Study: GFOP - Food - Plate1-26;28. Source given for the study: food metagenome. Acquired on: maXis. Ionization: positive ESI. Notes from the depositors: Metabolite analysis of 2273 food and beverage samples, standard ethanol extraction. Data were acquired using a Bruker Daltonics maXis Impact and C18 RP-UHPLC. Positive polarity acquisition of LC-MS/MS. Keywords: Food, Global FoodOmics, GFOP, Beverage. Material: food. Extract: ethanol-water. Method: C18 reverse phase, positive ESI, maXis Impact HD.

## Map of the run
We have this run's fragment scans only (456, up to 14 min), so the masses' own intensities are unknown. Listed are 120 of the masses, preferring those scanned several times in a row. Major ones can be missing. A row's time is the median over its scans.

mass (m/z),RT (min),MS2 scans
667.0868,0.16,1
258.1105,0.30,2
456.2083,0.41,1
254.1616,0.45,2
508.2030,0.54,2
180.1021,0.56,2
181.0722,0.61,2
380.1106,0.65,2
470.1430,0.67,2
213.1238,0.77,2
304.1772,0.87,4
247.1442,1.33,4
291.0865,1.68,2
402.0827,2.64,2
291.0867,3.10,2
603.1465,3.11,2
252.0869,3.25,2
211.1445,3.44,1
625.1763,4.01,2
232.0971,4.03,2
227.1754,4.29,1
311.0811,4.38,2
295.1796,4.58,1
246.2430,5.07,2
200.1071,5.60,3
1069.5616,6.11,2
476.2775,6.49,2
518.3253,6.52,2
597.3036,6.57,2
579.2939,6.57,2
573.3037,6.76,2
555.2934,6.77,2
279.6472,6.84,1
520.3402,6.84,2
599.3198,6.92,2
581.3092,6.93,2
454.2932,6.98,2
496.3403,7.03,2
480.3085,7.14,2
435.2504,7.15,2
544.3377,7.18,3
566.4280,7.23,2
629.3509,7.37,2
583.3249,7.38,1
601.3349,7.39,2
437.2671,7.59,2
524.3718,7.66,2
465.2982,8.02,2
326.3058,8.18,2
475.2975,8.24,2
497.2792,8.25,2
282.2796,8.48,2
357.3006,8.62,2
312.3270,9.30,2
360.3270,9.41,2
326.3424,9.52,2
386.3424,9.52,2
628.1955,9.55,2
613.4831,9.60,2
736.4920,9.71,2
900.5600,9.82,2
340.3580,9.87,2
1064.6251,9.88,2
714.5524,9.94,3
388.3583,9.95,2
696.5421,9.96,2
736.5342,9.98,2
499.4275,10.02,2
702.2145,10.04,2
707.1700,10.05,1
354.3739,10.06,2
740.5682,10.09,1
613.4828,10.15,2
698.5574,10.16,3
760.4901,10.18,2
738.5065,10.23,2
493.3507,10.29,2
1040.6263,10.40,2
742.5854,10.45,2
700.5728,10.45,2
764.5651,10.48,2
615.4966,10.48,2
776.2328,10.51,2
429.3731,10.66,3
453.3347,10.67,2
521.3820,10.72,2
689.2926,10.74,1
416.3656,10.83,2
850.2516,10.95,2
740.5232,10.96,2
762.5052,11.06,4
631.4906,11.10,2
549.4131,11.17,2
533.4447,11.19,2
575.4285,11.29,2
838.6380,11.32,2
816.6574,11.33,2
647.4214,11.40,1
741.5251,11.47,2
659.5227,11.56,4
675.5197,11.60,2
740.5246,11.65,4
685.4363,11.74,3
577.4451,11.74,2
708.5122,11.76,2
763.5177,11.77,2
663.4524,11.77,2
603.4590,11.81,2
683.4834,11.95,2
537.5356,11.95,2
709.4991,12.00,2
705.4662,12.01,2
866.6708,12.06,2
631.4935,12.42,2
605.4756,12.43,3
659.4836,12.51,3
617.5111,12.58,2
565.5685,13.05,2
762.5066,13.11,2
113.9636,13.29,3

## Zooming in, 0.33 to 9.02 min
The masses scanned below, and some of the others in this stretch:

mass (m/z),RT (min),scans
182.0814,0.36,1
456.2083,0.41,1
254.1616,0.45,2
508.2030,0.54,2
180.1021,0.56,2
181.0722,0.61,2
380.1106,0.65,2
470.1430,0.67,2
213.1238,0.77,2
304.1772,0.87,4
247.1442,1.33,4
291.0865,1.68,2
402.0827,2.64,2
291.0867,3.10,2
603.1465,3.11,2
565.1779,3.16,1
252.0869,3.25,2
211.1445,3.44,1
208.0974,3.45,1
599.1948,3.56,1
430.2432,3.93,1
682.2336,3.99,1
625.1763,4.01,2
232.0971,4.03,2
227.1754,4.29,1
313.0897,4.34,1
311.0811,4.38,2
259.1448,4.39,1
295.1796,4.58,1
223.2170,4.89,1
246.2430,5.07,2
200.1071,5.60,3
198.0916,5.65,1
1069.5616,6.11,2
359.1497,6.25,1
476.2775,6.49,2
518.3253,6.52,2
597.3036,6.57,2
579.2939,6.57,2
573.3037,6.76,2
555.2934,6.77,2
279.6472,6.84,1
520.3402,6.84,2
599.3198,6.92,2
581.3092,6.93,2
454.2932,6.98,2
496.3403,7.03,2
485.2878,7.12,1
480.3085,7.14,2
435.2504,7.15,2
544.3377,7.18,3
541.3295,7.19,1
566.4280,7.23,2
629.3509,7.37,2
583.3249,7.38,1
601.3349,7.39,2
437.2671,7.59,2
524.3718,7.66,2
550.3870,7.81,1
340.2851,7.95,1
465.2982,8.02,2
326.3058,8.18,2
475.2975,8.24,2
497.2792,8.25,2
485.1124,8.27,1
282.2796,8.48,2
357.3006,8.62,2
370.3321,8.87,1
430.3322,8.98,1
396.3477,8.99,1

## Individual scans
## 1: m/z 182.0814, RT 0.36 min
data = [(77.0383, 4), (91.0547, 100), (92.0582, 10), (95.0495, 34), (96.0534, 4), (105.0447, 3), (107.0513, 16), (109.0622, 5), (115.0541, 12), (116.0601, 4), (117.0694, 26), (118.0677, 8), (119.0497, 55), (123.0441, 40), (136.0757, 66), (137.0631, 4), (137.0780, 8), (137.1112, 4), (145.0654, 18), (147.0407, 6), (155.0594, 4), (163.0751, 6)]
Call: Likely Tyrosine, NC(Cc1ccc(O)cc1)C(=O)O (C9H11NO3, [M+H]+). Class: Carboxylic acids and derivatives.
Structure candidates for C9H11NO3 [M+H]+, most likely first: Tyrosine, NC(Cc1ccc(O)cc1)C(=O)O, p=0.87; none of these, p=0.13
Peak formulas, by exact mass: 136.0757 = C8H10NO+ tyrosine immonium; 123.0441 = C7H7O2+ loss of C2H5NO; 119.0497 = C8H7O+ loss of CH5NO2; 95.0495 = C6H7O+ (piece *c1ccc(O)cc1); 91.0547 = C7H7+ benzyl/tropylium

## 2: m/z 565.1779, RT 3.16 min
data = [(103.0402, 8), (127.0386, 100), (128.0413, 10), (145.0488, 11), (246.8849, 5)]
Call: Composition C23H33O16+; not identified further. A better scan would help confirm this.
Peak formulas, by exact mass: 145.0488 = C6H9O4+; 127.0386 = C6H7O3+

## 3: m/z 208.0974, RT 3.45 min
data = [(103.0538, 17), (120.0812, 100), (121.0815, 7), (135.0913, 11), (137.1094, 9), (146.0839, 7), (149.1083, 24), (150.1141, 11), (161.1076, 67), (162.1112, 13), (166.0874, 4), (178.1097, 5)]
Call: Likely N-acetylphenylalanine, CC(=O)NC(Cc1ccccc1)C(=O)O (C11H13NO3, [M+H]+). Some main peaks are unassigned, so the spectrum may be mixed.

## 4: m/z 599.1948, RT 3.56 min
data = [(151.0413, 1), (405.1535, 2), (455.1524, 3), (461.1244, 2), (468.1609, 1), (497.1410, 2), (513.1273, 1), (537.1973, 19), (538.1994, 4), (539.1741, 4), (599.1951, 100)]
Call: Ion C25H36NaO15+, likely [M+Na]+ of C25H36O15; structure open.

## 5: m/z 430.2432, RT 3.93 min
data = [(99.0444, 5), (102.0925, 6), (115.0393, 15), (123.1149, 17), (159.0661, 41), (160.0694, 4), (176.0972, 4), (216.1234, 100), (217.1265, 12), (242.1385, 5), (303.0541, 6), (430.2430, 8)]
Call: Likely COC(=O)CCC(=O)OCCN1C(C)(C)CC(OC(=O)CCC(=O)OC)CC1(C)C (C21H35NO8, [M+H]+). Class: Carboxylic acids and derivatives.
Structure candidates for C21H35NO8 [M+H]+, most likely first: COC(=O)CCC(=O)OCCN1C(C)(C)CC(OC(=O)CCC(=O)OC)CC1(C)C, p=0.78; none of these, p=0.22
Peak formulas, by exact mass: 430.2430 = precursor; 242.1385 = C12H20NO4+; 216.1234 = C10H18NO4+; 159.0661 = C7H11O4+ (piece *CCOC(=O)CCC(=O)OC); 115.0393 = C5H7O3+ (piece *C(=O)CCC(=O)OC); 99.0444 = C5H7O2+

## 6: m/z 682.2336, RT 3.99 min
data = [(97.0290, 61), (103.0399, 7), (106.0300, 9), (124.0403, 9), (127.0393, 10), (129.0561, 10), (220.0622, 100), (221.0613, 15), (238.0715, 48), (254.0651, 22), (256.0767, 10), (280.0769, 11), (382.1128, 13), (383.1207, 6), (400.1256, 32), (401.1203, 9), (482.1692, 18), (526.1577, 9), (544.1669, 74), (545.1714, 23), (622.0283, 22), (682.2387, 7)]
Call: Ion C31H40NO16+, likely [M+H]+ of C31H39NO16; structure open.

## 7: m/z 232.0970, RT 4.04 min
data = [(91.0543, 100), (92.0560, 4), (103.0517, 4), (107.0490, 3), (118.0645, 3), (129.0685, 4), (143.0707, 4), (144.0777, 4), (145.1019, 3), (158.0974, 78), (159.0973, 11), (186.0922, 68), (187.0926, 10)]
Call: Ion C13H14NO3+, likely [M+H]+ of C13H13NO3; structure open.
Structure candidates for C13H13NO3 [M+H]+, most likely first: O=C(O)C(Cc1ccccc1)N1CC=CC1=O (in silico), p=0.09; O=C(O)C1CCC(=O)N1C=Cc1ccccc1 (in silico), p=0.04; 1-benzyl-3-oxa-8-azabicyclo[3.2.1]octane-2,4-dione, O=C1OC(=O)C2(Cc3ccccc3)CCC1N2, p=0.04; none of these, p=0.83
Peak formulas, by exact mass: 186.0922 = C12H12NO+ loss of CH2O2; 158.0974 = C11H12N+ loss of C2H2O3; 143.0707 = C7H11O3+ loss of C6H3N; 91.0543 = C7H7+

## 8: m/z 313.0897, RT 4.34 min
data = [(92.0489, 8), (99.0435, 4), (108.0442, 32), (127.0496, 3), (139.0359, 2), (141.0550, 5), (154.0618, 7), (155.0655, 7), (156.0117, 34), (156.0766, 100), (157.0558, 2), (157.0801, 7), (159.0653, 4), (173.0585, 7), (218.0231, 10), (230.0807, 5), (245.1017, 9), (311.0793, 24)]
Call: Ion C12H18NaO8+, likely [M+Na]+ of C12H18O8; structure open. A better scan would help confirm this.
Structure candidates for C12H18O8 [M+Na]+, most likely first: 2-(3-acetyloxypropanoyloxy)ethyl 3-acetyloxypropanoate, CC(=O)OCCC(=O)OCCOC(=O)CCOC(C)=O, p=0.10; COC(=O)CCC(=O)OCCOC(=O)CCC(=O)OC, p=0.08; none of these, p=0.82
Peak formulas, by exact mass: 245.1017 = C11H17O6+ loss of CHNaO2; 159.0653 = C7H11O4+; 141.0550 = C7H9O3+

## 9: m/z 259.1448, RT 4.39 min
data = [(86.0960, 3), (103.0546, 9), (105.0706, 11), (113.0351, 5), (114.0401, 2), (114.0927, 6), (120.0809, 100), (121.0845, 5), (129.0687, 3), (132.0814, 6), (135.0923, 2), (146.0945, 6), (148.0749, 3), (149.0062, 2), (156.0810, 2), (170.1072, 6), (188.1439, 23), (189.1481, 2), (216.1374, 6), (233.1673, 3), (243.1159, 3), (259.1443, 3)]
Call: By mass alone: 132.0814 C9H10N+, 120.0809 C8H10N+, 103.0546 C8H7+. Often a marker: 120.0809 (phenylalanine immonium); isomers are possible. Formula candidates: C15H19N2O2+, score 0.39. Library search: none.

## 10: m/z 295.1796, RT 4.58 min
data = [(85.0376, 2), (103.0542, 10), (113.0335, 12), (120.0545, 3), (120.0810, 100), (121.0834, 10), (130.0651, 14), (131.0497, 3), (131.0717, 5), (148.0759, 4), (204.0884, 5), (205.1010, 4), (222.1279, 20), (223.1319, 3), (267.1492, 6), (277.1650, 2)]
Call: By mass alone: 130.0651 C9H8N+, 120.0810 C8H10N+, 103.0542 C8H7+. Often a marker: 120.0810 (phenylalanine immonium); isomers are possible. Formula candidates: C11H27N4O3S+, score 0.38. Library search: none.

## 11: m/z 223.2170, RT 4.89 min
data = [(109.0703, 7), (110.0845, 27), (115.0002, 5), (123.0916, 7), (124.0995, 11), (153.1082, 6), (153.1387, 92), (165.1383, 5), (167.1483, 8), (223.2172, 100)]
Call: Ion C14H27N2+, likely [M+H]+ of C14H26N2; structure open.
Peak formulas, by exact mass: 223.2172 = precursor; 165.1383 = C10H17N2+ loss of C4H10; 153.1387 = C9H17N2+ loss of C5H10; 123.0916 = C7H11N2+

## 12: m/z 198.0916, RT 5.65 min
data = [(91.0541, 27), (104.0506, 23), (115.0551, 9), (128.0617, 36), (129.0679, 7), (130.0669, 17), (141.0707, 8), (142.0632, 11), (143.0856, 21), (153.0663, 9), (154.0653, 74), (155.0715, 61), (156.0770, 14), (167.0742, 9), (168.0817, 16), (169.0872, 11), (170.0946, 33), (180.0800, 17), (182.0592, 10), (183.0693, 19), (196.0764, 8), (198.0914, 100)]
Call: Composition C13H12NO+; not identified further. A better scan would help confirm this.

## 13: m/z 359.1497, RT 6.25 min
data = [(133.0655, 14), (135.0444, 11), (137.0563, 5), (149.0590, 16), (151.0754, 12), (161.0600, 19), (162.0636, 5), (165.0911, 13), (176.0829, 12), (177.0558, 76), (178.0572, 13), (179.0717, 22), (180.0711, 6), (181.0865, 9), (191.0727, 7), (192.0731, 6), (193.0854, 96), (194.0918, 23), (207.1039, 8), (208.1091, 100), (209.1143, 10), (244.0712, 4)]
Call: Ion C20H23O6+, likely [M+H]+ of C20H22O6; structure open.
Structure candidates for C20H22O6 [M+H]+, most likely first: COc1cc(C2Oc3cc(C(C)=O)ccc3OC2C)cc(OC)c1OC (in silico), p=0.15; none of these, p=0.85
Peak formulas, by exact mass: 208.1091 = C12H16O3+•; 193.0854 = C11H13O3+; 181.0865 = C10H13O3+; 177.0558 = C10H9O3+; 176.0829 = C11H12O2+•; 165.0911 = C10H13O2+; 161.0600 = C10H9O2+; 151.0754 = C9H11O2+; 149.0590 = C9H9O2+; 135.0444 = C8H7O2+; 133.0655 = C9H9O+

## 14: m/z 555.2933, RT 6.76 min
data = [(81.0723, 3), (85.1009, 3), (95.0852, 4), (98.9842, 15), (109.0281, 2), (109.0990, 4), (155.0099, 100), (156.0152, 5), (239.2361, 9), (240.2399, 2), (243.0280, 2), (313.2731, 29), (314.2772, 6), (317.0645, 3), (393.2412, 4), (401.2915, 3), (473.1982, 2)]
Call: Likely the lipid LPI 16:0 (C25H49O12P, [M+H-H2O]+).
Peak formulas, by exact mass: 313.2731 = C19H37O3+; 155.0099 = C3H8O5P+; 98.9842 = H4O4P+

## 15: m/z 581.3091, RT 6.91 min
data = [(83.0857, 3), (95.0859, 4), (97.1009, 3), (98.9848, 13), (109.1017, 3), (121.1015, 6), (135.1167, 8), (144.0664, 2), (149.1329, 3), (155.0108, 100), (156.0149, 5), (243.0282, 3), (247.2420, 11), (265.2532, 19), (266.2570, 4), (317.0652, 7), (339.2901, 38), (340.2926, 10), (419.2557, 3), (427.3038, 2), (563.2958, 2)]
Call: Tentatively the lipid LPI 18:1 (C27H51O12P, [M+H-H2O]+).
Peak formulas, by exact mass: 339.2901 = C21H39O3+; 265.2532 = C18H33O+; 247.2420 = C18H31+; 155.0108 = C3H8O5P+; 135.1167 = C10H15+; 121.1015 = C9H13+; 98.9848 = H4O4P+; 95.0859 = C7H11+

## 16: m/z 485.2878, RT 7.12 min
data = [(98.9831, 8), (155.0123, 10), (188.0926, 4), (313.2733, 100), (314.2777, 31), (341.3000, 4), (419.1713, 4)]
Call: Likely the lipid LPG 16:0 (C22H45O9P, [M+H]+). This ion alone may not settle the call.
Peak formulas, by exact mass: 313.2733 = C19H37O3+

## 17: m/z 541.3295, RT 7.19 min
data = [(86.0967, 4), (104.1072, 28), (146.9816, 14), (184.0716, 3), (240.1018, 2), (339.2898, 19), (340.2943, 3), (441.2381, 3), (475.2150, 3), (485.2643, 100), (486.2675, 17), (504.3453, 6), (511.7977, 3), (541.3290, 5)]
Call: Best ion formula, uncertain: C29H50O7P+. This ion alone may not settle the call.

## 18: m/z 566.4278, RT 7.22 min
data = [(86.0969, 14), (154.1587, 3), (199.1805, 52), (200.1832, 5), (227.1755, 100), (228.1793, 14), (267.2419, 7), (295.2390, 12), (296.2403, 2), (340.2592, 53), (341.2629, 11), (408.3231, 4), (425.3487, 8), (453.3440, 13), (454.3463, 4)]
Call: Ion C30H56N5O5+, likely [M+H]+ of C30H55N5O5; structure open.
Structure candidates for C30H55N5O5 [M+H]+, most likely first: CC(C)CC1NC(=O)C(CC(C)C)NC(=O)C(CC(C)C)NC(=O)C(CC(C)C)NC(=O)C(CC(C)C)NC1=O, p=0.19; Viscumamide, CCC(C)C1NC(=O)C(CC(C)C)NC(=O)C(C(C)CC)NC(=O)C(CC(C)C)NC(=O)C(CC(C)C)NC1=O, p=0.13; Clavatustide C, CCC(C)C1NC(=O)C(CC(C)C)NC(=O)C(CC(C)C)NC(=O)C(CC(C)C)NC(=O)C(C(C)CC)NC1=O, p=0.07; Cyclo-(L-Ile-Leu-Leu-Leu-Leu), CCC(C)C1NC(=O)C(CC(C)C)NC(=O)C(CC(C)C)NC(=O)C(CC(C)C)NC(=O)C(CC(C)C)NC1=O, p=0.07; none of these, p=0.54
Peak formulas, by exact mass: 453.3440 = C24H45N4O4+; 425.3487 = C23H45N4O3+; 408.3231 = C23H42N3O3+; 340.2592 = C18H34N3O3+; 295.2390 = C17H31N2O2+; 227.1755 = C12H23N2O2+; 199.1805 = C11H23N2O+; 86.0969 = C5H12N+

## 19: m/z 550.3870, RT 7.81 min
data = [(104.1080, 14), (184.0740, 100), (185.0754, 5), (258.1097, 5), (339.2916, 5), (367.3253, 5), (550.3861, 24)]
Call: LPC 20:1, C28H56NO7P, [M+H]+; lysophosphatidylcholine by its class-specific fragments. Double-bond position and branching are not determined.
Peak formulas, by exact mass: 550.3861 = precursor; 258.1097 = C8H21NO6P+; 184.0740 = C5H15NO4P+; 104.1080 = C5H14NO+

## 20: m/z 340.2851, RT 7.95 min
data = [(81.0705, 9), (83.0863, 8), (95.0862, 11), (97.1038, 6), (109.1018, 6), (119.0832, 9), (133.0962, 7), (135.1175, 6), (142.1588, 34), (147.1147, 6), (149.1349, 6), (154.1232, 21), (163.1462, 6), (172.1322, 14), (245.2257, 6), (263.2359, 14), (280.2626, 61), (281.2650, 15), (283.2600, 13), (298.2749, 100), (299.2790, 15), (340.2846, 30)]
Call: Composition C20H38NO3+; not identified further.
Peak formulas, by exact mass: 340.2846 = precursor; 298.2749 = C18H36NO2+ loss of C2H2O; 245.2257 = C18H29+; 154.1232 = C9H16NO+; 142.1588 = C9H20N+; 135.1175 = C10H15+; 109.1018 = C8H13+; 95.0862 = C7H11+; 83.0863 = C6H11+; 81.0705 = C6H9+

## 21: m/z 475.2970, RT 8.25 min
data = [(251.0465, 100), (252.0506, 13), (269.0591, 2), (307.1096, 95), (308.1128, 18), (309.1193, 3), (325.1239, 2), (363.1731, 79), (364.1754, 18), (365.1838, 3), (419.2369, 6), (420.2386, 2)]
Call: Ion C28H44O4P+, likely [M+H]+ of C28H43O4P; structure open. Class: Organic phosphoric acids and derivatives.
Peak formulas, by exact mass: 363.1731 = C20H28O4P+; 307.1096 = C16H20O4P+; 251.0465 = C12H12O4P+

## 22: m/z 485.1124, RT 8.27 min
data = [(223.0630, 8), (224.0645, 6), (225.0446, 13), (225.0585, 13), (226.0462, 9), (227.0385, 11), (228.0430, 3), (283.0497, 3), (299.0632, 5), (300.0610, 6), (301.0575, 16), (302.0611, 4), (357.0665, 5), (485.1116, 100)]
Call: Likely siloxane background ion.

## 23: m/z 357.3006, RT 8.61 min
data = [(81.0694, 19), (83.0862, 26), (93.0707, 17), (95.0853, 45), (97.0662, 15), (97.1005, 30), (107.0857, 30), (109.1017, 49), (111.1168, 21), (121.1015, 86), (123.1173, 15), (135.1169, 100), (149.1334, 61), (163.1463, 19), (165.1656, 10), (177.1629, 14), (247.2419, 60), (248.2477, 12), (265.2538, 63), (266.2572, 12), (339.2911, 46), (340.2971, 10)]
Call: C21H40O4, seen as [M+H]+: MG 18:1.
Peak formulas, by exact mass: 265.2538 = C18H33O+ loss of C3H8O3; 247.2419 = C18H31+; 149.1334 = C11H17+; 135.1169 = C10H15+; 123.1173 = C9H15+; 121.1015 = C9H13+; 111.1168 = C8H15+; 109.1017 = C8H13+; 107.0857 = C8H11+; 97.1005 = C7H13+; 95.0853 = C7H11+; 93.0707 = C7H9+; 83.0862 = C6H11+; 81.0694 = C6H9+

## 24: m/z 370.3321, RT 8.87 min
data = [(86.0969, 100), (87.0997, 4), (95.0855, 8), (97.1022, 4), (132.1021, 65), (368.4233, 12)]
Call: Ion C22H44NO3+, likely [M+H]+ of C22H43NO3; structure open. Class: Carboxylic acids and derivatives.
Peak formulas, by exact mass: 132.1021 = C6H14NO2+; 97.1022 = C7H13+; 95.0855 = C7H11+; 86.0969 = C5H12N+

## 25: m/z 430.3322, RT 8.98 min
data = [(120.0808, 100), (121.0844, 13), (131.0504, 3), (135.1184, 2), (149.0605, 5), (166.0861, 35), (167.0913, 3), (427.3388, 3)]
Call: Ion C27H44NO3+, likely [M+H]+ of C27H43NO3; structure open.
Peak formulas, by exact mass: 166.0861 = C9H12NO2+; 149.0605 = C9H9O2+; 120.0808 = C8H10N+

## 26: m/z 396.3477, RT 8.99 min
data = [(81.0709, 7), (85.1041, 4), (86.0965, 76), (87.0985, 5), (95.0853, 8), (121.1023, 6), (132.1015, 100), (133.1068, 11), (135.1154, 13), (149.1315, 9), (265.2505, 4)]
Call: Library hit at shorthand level: FA 18:1 amide of leucine | C24H45NO3 | [M+H]+. Compound class: N-acyl amide.
Peak formulas, by exact mass: 132.1015 = C6H14NO2+; 95.0853 = C7H11+; 86.0965 = C5H12N+; 81.0709 = C6H9+

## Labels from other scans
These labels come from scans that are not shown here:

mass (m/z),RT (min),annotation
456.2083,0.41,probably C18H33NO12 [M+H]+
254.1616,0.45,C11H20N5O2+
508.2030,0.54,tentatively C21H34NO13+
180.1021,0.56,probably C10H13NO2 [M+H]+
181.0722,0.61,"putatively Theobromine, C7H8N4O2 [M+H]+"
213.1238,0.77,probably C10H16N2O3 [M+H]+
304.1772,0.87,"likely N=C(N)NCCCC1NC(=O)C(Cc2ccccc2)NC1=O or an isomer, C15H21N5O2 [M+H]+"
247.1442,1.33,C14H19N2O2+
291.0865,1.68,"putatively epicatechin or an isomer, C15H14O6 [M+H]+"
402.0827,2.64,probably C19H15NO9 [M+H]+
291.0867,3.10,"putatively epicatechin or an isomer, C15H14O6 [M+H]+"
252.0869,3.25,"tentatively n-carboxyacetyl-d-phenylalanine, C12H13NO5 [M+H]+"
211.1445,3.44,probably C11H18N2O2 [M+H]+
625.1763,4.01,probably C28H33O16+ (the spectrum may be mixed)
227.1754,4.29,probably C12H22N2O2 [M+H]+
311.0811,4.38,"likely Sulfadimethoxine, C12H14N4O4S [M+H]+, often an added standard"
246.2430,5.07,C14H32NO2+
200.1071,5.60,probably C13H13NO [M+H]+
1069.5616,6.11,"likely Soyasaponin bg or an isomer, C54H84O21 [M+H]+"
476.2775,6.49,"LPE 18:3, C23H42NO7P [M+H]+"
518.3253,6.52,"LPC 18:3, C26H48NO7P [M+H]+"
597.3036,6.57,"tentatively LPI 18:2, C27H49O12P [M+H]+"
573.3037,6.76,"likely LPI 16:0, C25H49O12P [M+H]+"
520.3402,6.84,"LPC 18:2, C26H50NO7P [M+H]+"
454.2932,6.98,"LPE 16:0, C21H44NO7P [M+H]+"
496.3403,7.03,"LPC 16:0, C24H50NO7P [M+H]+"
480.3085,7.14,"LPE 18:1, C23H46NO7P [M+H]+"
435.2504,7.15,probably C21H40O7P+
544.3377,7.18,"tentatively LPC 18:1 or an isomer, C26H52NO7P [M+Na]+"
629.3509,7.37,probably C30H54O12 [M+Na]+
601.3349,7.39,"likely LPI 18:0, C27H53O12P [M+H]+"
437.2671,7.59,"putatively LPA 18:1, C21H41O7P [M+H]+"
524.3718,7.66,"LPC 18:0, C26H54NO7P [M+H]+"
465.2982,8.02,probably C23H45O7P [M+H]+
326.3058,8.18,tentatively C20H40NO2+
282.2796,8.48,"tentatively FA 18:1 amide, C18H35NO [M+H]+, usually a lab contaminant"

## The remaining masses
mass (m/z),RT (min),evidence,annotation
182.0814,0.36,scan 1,"likely Tyrosine, C9H11NO3 [M+H]+"
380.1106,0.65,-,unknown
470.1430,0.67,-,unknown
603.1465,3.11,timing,probably [2M+Na]+ of the molecule that gives 291.0867 (putatively epicatechin or an isomer)
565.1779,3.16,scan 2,probably C23H33O16+
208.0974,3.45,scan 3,"likely N-acetylphenylalanine, C11H13NO3 [M+H]+ (the spectrum may be mixed)"
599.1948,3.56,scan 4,probably C25H36O15 [M+Na]+
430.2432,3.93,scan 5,"likely COC(=O)CCC(=O)OCCN1C(C)(C)CC(OC(=O)CCC(=O)OC)CC1(C)C, C21H35NO8 [M+H]+, usually a lab contaminant"
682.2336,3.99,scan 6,probably C31H39NO16 [M+H]+
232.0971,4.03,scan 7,probably C13H13NO3 [M+H]+
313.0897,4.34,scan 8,probably C12H18O8 [M+Na]+
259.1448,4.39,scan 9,unknown
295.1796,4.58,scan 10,unknown
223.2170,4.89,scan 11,probably C14H26N2 [M+H]+
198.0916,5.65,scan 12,probably C13H12NO+
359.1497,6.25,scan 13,probably C20H22O6 [M+H]+
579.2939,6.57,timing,probably [M+H-H2O]+ of the molecule that gives 597.3036 (tentatively LPI 18:2)
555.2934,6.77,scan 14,"likely LPI 16:0, C25H49O12P [M+H-H2O]+"
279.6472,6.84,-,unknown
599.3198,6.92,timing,probably [M+H]+ of the molecule that gives 581.3092 (tentatively LPI 18:1)
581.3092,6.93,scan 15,"tentatively LPI 18:1, C27H51O12P [M+H-H2O]+"
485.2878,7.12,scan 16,"likely LPG 16:0, C22H45O9P [M+H]+"
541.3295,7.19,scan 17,tentatively C29H50O7P+
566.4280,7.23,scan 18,probably C30H55N5O5 [M+H]+
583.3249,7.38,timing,probably [M+H-H2O]+ of the molecule that gives 601.3349 (likely LPI 18:0)
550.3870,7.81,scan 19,"LPC 20:1, C28H56NO7P [M+H]+"
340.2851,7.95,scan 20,C20H38NO3+
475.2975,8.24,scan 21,probably C28H43O4P [M+H]+
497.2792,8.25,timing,probably [M+Na]+ of the molecule that gives 475.2975 (C28H43O4P)
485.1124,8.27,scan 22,probably a siloxane background ion
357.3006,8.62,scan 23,"putatively MG 18:1, C21H40O4 [M+H]+"
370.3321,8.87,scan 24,probably C22H43NO3 [M+H]+
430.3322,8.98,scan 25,probably C27H43NO3 [M+H]+
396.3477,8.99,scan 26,"putatively FA 18:1 amide of leucine, C24H45NO3 [M+H]+"

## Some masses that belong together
- At 3.10 min, 2 masses probably come from one molecule, putatively epicatechin or an isomer (C15H14O6): 291.0867 [M+H]+ and 603.1465 [2M+Na]+.
- At 6.57 min, 2 masses probably come from one molecule, tentatively LPI 18:2 (C27H49O12P): 597.3036 [M+H]+ and 579.2939 [M+H-H2O]+.
- At 6.93 min, 2 masses probably come from one molecule, tentatively LPI 18:1 (C27H51O12P): 581.3092 [M+H-H2O]+ and 599.3198 [M+H]+.
- At 7.39 min, 2 masses probably come from one molecule, likely LPI 18:0 (C27H53O12P): 601.3349 [M+H]+ and 583.3249 [M+H-H2O]+.
- At 8.24 min, 2 masses probably come from one molecule, C28H43O4P: 475.2975 [M+H]+ and 497.2792 [M+Na]+.